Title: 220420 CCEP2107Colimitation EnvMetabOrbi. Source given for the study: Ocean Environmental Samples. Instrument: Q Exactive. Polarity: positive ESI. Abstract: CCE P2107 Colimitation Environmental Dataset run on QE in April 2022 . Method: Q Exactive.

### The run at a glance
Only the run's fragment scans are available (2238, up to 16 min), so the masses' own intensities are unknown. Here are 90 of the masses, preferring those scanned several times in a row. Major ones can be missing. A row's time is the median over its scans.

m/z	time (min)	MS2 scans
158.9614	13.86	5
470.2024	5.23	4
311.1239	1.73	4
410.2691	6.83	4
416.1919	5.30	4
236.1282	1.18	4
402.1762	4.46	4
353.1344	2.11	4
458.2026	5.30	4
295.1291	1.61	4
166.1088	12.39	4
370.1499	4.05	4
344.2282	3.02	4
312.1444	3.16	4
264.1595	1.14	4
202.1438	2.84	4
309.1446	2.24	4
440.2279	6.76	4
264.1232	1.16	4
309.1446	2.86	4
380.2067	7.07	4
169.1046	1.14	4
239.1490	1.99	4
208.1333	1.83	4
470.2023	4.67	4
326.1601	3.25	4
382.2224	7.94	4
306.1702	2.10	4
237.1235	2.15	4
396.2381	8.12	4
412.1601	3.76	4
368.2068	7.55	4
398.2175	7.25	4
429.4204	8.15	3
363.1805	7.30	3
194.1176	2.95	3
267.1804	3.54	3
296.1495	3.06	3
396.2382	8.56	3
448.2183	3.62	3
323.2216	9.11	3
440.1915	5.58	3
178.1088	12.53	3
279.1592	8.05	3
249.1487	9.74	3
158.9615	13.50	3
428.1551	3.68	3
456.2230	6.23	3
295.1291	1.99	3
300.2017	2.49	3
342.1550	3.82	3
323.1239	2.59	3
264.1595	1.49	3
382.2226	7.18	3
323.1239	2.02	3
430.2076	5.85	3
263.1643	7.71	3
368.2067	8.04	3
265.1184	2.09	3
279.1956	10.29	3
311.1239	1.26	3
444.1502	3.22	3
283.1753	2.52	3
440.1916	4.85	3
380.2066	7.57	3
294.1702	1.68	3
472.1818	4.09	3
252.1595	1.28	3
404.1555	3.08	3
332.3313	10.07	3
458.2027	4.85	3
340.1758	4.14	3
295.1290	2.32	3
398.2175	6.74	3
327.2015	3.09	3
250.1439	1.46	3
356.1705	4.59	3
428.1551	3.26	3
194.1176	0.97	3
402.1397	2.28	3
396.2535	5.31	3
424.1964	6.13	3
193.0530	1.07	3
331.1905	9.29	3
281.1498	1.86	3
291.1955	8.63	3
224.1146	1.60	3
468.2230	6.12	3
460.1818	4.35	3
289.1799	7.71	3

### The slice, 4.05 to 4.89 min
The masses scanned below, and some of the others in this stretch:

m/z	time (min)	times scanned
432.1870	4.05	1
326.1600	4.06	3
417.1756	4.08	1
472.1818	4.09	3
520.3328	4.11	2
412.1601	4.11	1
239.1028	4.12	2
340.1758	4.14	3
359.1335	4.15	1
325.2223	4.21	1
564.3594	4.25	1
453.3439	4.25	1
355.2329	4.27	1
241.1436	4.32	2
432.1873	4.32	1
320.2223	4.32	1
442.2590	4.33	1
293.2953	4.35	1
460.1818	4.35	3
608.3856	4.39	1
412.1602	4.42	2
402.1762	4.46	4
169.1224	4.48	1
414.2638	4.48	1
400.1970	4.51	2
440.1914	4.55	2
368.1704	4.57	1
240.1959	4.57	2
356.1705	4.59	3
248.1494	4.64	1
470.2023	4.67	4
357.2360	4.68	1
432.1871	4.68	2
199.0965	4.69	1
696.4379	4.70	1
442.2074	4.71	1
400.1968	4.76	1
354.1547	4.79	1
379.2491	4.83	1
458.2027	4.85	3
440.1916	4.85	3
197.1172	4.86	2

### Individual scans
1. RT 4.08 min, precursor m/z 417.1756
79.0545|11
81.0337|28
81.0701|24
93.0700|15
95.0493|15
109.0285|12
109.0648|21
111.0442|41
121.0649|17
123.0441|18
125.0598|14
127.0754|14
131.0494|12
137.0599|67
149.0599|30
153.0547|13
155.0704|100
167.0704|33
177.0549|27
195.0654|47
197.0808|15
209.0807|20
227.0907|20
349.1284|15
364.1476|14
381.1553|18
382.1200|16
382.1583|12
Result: C19H29O10+; most likely C19H28O10 as [M+H]+. No structure assigned. Confidence 0.92.
Assigned peaks:
  381.1553 = C19H25O8+
  349.1284 = C18H21O7+
  227.0907 = C11H15O5+
  209.0807 = C11H13O4+
  197.0808 = C10H13O4+
  195.0654 = C10H11O4+
  177.0549 = C10H9O3+
  167.0704 = C9H11O3+
  155.0704 = C8H11O3+
  153.0547 = C8H9O3+
  149.0599 = C9H9O2+
  137.0599 = C8H9O2+
  131.0494 = C9H7O+
  127.0754 = C7H11O2+
  125.0598 = C7H9O2+
  123.0441 = C7H7O2+
  121.0649 = C8H9O+
  111.0442 = C6H7O2+
  109.0648 = C7H9O+
  109.0285 = C6H5O2+
  95.0493 = C6H7O+
  93.0700 = C7H9+
  81.0701 = C6H9+
  81.0337 = C5H5O+
  79.0545 = C6H7+

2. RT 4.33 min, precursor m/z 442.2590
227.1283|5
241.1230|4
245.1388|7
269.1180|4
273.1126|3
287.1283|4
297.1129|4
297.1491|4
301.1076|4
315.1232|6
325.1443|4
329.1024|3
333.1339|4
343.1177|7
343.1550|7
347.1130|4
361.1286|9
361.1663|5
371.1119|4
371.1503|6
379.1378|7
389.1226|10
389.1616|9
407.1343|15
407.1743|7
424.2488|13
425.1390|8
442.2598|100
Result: Tentative composition C26H36NO5+. This scan alone may not settle the call. Confidence 0.81.
Assigned peaks:
  442.2598 = C26H36NO5+ (precursor)
  424.2488 = C26H34NO4+
  343.1550 = C20H23O5+
  325.1443 = C20H21O4+
  315.1232 = C18H19O5+
  301.1076 = C17H17O5+
  297.1491 = C19H21O3+
  297.1129 = C18H17O4+
  287.1283 = C17H19O4+
  273.1126 = C16H17O4+
  269.1180 = C17H17O3+
  245.1388 = C12H21O5+
  241.1230 = C16H17O2+
  227.1283 = C12H19O4+

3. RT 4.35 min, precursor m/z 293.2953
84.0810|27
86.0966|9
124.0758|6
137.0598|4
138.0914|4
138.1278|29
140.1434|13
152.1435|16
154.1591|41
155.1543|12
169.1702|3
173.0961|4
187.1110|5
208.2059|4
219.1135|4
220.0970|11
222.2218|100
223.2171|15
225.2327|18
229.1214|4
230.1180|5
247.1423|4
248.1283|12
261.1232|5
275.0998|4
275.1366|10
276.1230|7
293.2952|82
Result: Ion formula C19H37N2+; adduct and structure open. Confidence 1.00.
Assigned peaks:
  293.2952 = C19H37N2+ (precursor)
  225.2327 = C14H29N2+
  223.2171 = C14H27N2+
  222.2218 = C15H28N+
  208.2059 = C14H26N+
  155.1543 = C9H19N2+
  154.1591 = C10H20N+
  152.1435 = C10H18N+
  140.1434 = C9H18N+
  138.1278 = C9H16N+
  86.0966 = C5H12N+
  84.0810 = C5H10N+

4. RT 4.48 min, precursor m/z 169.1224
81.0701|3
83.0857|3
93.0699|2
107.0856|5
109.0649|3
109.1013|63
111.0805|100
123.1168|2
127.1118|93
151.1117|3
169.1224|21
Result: Ion formula C10H17O2+; adduct and structure open. Confidence 1.00.
Assigned peaks:
  169.1224 = C10H17O2+ (precursor)
  127.1118 = C8H15O+
  111.0805 = C7H11O+
  109.1013 = C8H13+
  107.0856 = C8H11+

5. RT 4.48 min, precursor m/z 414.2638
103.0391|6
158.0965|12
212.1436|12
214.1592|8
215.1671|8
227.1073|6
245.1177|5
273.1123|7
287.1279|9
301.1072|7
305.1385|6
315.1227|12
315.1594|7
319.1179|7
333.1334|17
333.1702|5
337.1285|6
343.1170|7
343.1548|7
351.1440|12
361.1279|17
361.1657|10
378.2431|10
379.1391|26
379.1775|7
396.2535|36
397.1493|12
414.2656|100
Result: Ion formula C25H36NO4+; adduct and structure open. This scan alone may not settle the call. Confidence 0.96.
Assigned peaks:
  414.2656 = C25H36NO4+ (precursor)
  396.2535 = C25H34NO3+
  378.2431 = C25H32NO2+
  315.1594 = C19H23O4+
  287.1279 = C17H19O4+
  273.1123 = C16H17O4+
  245.1177 = C15H17O3+
  227.1073 = C15H15O2+
  215.1671 = C15H21N+•
  214.1592 = C15H20N+
  212.1436 = C15H18N+
  158.0965 = C11H12N+
  103.0391 = C4H7O3+

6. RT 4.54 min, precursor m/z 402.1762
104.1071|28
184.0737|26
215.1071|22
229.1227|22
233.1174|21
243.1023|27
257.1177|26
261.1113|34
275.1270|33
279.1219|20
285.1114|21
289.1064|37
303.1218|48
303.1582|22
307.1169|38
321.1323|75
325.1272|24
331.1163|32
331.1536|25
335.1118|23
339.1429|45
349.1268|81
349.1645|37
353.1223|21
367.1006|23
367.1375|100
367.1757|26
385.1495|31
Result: Ion formula C18H28NO9+; adduct and structure open.

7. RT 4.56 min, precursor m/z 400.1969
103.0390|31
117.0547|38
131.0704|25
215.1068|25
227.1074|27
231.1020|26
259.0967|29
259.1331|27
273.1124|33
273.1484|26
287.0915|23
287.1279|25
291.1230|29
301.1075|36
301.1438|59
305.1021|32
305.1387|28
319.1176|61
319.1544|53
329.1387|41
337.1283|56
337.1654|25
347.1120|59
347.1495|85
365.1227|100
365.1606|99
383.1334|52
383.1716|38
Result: C19H30NO8+; most likely C19H26O8 as [M+NH4]+. No structure assigned. Confidence 0.94.
Assigned peaks:
  365.1606 = C19H25O7+
  347.1495 = C19H23O6+
  337.1654 = C18H25O6+
  337.1283 = C17H21O7+
  329.1387 = C19H21O5+
  319.1544 = C18H23O5+
  319.1176 = C17H19O6+
  305.1387 = C17H21O5+
  305.1021 = C16H17O6+
  301.1438 = C18H21O4+
  301.1075 = C17H17O5+
  291.1230 = C16H19O5+
  287.1279 = C17H19O4+
  287.0915 = C16H15O5+
  273.1484 = C17H21O3+
  273.1124 = C16H17O4+
  259.1331 = C16H19O3+
  215.1068 = C14H15O2+
  131.0704 = C6H11O3+
  117.0547 = C5H9O3+
  103.0390 = C4H7O3+

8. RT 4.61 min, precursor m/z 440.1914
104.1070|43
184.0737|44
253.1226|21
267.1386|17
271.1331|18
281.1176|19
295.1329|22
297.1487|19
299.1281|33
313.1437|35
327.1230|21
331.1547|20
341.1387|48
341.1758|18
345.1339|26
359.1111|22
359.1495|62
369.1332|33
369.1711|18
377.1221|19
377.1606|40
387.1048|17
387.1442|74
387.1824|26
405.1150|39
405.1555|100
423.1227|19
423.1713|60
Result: Formula candidates: C21H30NO9+, score 0.49. Losses from the precursor: H2O + NH3 to 405.1555. Low-mass fragments fit 104.1070 C5H14NO+.

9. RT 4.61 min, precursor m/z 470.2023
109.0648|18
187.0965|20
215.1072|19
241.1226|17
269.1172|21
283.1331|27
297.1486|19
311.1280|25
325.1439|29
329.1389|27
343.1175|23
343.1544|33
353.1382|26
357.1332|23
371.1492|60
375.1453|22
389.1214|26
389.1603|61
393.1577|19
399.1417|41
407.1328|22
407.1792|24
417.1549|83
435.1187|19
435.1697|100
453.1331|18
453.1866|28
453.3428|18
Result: Ion formula C22H32NO10+; adduct and structure open. Confidence 0.99.
Assigned peaks:
  417.1549 = C22H25O8+
  407.1792 = C17H29NO10+•
  407.1328 = C20H23O9+
  389.1603 = C21H25O7+
  371.1492 = C21H23O6+
  357.1332 = C20H21O6+
  353.1382 = C21H21O5+
  343.1544 = C20H23O5+
  343.1175 = C19H19O6+
  329.1389 = C19H21O5+
  325.1439 = C20H21O4+
  311.1280 = C19H19O4+
  297.1486 = C19H21O3+
  241.1226 = C16H17O2+
  215.1072 = C14H15O2+
  187.0965 = C9H15O4+
  109.0648 = C7H9O+

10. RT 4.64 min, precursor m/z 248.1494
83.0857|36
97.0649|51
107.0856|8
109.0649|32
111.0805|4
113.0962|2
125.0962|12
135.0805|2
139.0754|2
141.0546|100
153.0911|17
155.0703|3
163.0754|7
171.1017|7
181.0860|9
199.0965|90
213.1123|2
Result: C11H22NO5+; most likely C11H18O5 as [M+NH4]+. No structure assigned. Confidence 0.99.
Assigned peaks:
  199.0965 = C10H15O4+
  181.0860 = C10H13O3+
  171.1017 = C9H15O3+
  163.0754 = C10H11O2+
  153.0911 = C9H13O2+
  125.0962 = C8H13O+
  111.0805 = C7H11O+
  109.0649 = C7H9O+
  107.0856 = C8H11+
  97.0649 = C6H9O+
  83.0857 = C6H11+

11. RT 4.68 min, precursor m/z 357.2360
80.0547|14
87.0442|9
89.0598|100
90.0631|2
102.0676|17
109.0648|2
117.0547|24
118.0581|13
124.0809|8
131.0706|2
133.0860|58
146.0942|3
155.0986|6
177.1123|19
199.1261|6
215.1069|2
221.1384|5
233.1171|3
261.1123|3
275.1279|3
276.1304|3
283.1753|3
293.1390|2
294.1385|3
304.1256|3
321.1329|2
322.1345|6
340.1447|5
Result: Low-mass fragments fit 133.0860 C6H13O3+, 117.0547 C5H9O3+, 89.0598 C4H9O2+, 87.0442 C4H7O2+.

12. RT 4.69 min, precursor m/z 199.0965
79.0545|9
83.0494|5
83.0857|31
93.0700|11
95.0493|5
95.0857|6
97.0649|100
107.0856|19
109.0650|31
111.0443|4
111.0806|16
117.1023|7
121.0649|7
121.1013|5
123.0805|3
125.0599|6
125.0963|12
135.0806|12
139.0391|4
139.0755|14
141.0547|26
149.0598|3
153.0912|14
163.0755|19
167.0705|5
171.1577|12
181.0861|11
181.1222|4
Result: Ion formula C10H15O4+; adduct and structure open. Confidence 1.00.
Assigned peaks:
  181.0861 = C10H13O3+
  167.0705 = C9H11O3+
  163.0755 = C10H11O2+
  153.0912 = C9H13O2+
  141.0547 = C7H9O3+
  139.0755 = C8H11O2+
  139.0391 = C7H7O3+
  135.0806 = C9H11O+
  125.0963 = C8H13O+
  125.0599 = C7H9O2+
  121.1013 = C9H13+
  121.0649 = C8H9O+
  111.0806 = C7H11O+
  109.0650 = C7H9O+
  107.0856 = C8H11+
  97.0649 = C6H9O+
  95.0857 = C7H11+
  95.0493 = C6H7O+
  93.0700 = C7H9+
  83.0857 = C6H11+
  83.0494 = C5H7O+
  79.0545 = C6H7+

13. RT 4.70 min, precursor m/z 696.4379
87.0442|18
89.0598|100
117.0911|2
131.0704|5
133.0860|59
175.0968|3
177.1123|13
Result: Likely HO-PEG15-OH, OCCOCCOCCOCCOCCOCCOCCOCCOCCOCCOCCOCCOCCOCCOCCO (C30H62O16, [M+NH4]+). Confidence 0.89. Likely class: Organooxygen compounds.
Assigned peaks:
  177.1123 = C8H17O4+ (*CCOCCOCCOCCO)
  133.0860 = C6H13O3+ (*CCOCCOCCO)
  131.0704 = C6H11O3+
  89.0598 = C4H9O2+ (*CCOCCO)
  87.0442 = C4H7O2+
Chance of each structure for C30H62O16 [M+NH4]+:
  HO-PEG15-OH, OCCOCCOCCOCCOCCOCCOCCOCCOCCOCCOCCOCCOCCOCCOCCO: 0.89
  other: 0.11

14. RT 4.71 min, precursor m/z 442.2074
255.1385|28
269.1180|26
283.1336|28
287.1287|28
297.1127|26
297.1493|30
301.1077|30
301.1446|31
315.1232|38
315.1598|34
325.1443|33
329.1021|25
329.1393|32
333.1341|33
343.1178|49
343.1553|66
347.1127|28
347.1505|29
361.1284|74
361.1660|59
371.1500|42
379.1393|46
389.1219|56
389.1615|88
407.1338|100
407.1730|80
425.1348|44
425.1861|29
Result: C21H32NO9+; most likely C21H28O9 as [M+NH4]+. No structure assigned. Confidence 0.91.
Assigned peaks:
  379.1393 = C19H23O8+
  371.1500 = C21H23O6+
  361.1284 = C19H21O7+
  347.1127 = C18H19O7+
  343.1178 = C19H19O6+
  333.1341 = C18H21O6+
  329.1393 = C19H21O5+
  329.1021 = C18H17O6+
  325.1443 = C20H21O4+
  315.1598 = C19H23O4+
  315.1232 = C18H19O5+
  301.1446 = C18H21O4+
  297.1493 = C19H21O3+
  297.1127 = C18H17O4+
  283.1336 = C18H19O3+

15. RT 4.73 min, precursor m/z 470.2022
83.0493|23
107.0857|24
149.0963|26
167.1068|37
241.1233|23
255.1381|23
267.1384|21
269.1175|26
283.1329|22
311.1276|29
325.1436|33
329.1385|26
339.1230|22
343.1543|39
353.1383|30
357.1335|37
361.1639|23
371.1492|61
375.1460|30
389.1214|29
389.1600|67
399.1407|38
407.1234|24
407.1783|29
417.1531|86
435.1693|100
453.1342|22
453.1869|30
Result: Ion formula C22H32NO10+; adduct and structure open. Confidence 0.99.
Assigned peaks:
  407.1783 = C17H29NO10+•
  389.1600 = C21H25O7+
  371.1492 = C21H23O6+
  361.1639 = C20H25O6+
  357.1335 = C20H21O6+
  353.1383 = C21H21O5+
  343.1543 = C20H23O5+
  339.1230 = C20H19O5+
  329.1385 = C19H21O5+
  325.1436 = C20H21O4+
  311.1276 = C19H19O4+
  255.1381 = C17H19O2+
  241.1233 = C16H17O2+
  167.1068 = C10H15O2+
  149.0963 = C10H13O+
  107.0857 = C8H11+
  83.0493 = C5H7O+

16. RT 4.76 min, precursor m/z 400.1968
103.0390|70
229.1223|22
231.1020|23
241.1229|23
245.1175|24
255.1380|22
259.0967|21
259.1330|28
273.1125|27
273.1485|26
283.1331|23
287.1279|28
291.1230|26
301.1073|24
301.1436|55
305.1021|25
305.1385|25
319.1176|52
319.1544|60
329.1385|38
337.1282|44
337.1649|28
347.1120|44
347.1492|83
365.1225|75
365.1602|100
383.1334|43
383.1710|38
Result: C19H30NO8+; most likely C19H26O8 as [M+NH4]+. No structure assigned. Confidence 0.98.
Assigned peaks:
  383.1710 = C19H27O8+
  365.1602 = C19H25O7+
  347.1492 = C19H23O6+
  337.1649 = C18H25O6+
  337.1282 = C17H21O7+
  329.1385 = C19H21O5+
  319.1544 = C18H23O5+
  319.1176 = C17H19O6+
  305.1385 = C17H21O5+
  305.1021 = C16H17O6+
  301.1436 = C18H21O4+
  301.1073 = C17H17O5+
  291.1230 = C16H19O5+
  287.1279 = C17H19O4+
  283.1331 = C18H19O3+
  273.1485 = C17H21O3+
  273.1125 = C16H17O4+
  259.1330 = C16H19O3+
  255.1380 = C17H19O2+
  241.1229 = C16H17O2+
  103.0390 = C4H7O3+

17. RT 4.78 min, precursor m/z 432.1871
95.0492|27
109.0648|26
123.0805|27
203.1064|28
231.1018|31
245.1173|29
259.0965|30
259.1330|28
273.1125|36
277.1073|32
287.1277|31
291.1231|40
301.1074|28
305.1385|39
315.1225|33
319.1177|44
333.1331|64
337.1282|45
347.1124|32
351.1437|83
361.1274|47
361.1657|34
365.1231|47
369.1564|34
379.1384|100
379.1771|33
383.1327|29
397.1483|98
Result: C19H30NO10+; most likely C19H26O10 as [M+NH4]+. No structure assigned. Confidence 0.92.
Assigned peaks:
  379.1384 = C19H23O8+
  365.1231 = C18H21O8+
  361.1274 = C19H21O7+
  351.1437 = C18H23O7+
  347.1124 = C18H19O7+
  337.1282 = C17H21O7+
  333.1331 = C18H21O6+
  319.1177 = C17H19O6+
  315.1225 = C18H19O5+
  305.1385 = C17H21O5+
  301.1074 = C17H17O5+
  291.1231 = C16H19O5+
  287.1277 = C17H19O4+
  273.1125 = C16H17O4+
  259.1330 = C16H19O3+
  231.1018 = C14H15O3+
  203.1064 = C13H15O2+
  123.0805 = C8H11O+
  109.0648 = C7H9O+
  95.0492 = C6H7O+

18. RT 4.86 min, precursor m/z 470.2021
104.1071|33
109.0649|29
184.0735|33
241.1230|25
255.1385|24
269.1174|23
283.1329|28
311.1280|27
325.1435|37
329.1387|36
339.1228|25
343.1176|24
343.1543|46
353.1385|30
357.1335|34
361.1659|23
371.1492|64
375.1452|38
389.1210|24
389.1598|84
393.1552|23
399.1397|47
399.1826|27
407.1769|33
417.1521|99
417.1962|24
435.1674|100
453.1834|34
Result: Low-mass fragments fit 109.0649 C7H9O+, 104.1071 C5H14NO+.

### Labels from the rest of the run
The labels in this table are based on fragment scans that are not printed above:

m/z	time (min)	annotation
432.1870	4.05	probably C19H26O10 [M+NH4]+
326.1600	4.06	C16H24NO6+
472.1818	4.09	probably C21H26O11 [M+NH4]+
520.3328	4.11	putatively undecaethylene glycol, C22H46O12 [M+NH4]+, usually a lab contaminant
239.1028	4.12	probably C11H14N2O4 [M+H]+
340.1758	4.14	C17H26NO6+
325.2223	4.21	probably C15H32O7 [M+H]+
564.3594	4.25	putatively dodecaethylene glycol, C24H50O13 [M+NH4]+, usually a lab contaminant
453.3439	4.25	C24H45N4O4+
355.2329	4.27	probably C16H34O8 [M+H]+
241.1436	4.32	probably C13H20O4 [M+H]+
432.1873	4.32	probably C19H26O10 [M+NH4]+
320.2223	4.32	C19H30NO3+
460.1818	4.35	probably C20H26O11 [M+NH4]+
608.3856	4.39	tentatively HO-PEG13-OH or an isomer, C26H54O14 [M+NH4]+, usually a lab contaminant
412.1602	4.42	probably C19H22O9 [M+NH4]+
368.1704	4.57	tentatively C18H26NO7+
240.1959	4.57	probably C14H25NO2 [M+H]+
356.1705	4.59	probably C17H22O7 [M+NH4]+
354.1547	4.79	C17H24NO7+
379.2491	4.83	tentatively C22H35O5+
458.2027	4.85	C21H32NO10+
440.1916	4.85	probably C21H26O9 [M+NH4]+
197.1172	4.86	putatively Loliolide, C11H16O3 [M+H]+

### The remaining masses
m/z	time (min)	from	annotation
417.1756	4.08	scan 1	probably C19H28O10 [M+H]+
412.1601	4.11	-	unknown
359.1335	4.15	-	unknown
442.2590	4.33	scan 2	tentatively C26H36NO5+
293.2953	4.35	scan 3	C19H37N2+
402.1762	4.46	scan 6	probably C18H28NO9+
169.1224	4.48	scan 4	C10H17O2+
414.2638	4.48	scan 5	probably C25H36NO4+
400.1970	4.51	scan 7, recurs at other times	probably C19H26O8 [M+NH4]+ (perhaps background, or a peak's tail)
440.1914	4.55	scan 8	unknown
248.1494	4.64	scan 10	probably C11H18O5 [M+NH4]+
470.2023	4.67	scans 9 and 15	C22H32NO10+
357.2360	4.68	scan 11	unknown
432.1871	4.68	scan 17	probably C19H26O10 [M+NH4]+
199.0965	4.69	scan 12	C10H15O4+
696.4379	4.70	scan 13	likely HO-PEG15-OH, C30H62O16 [M+NH4]+, usually a lab contaminant
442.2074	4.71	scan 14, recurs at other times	probably C21H28O9 [M+NH4]+ (perhaps background, or a peak's tail)
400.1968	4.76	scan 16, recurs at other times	probably C19H26O8 [M+NH4]+ (perhaps background, or a peak's tail)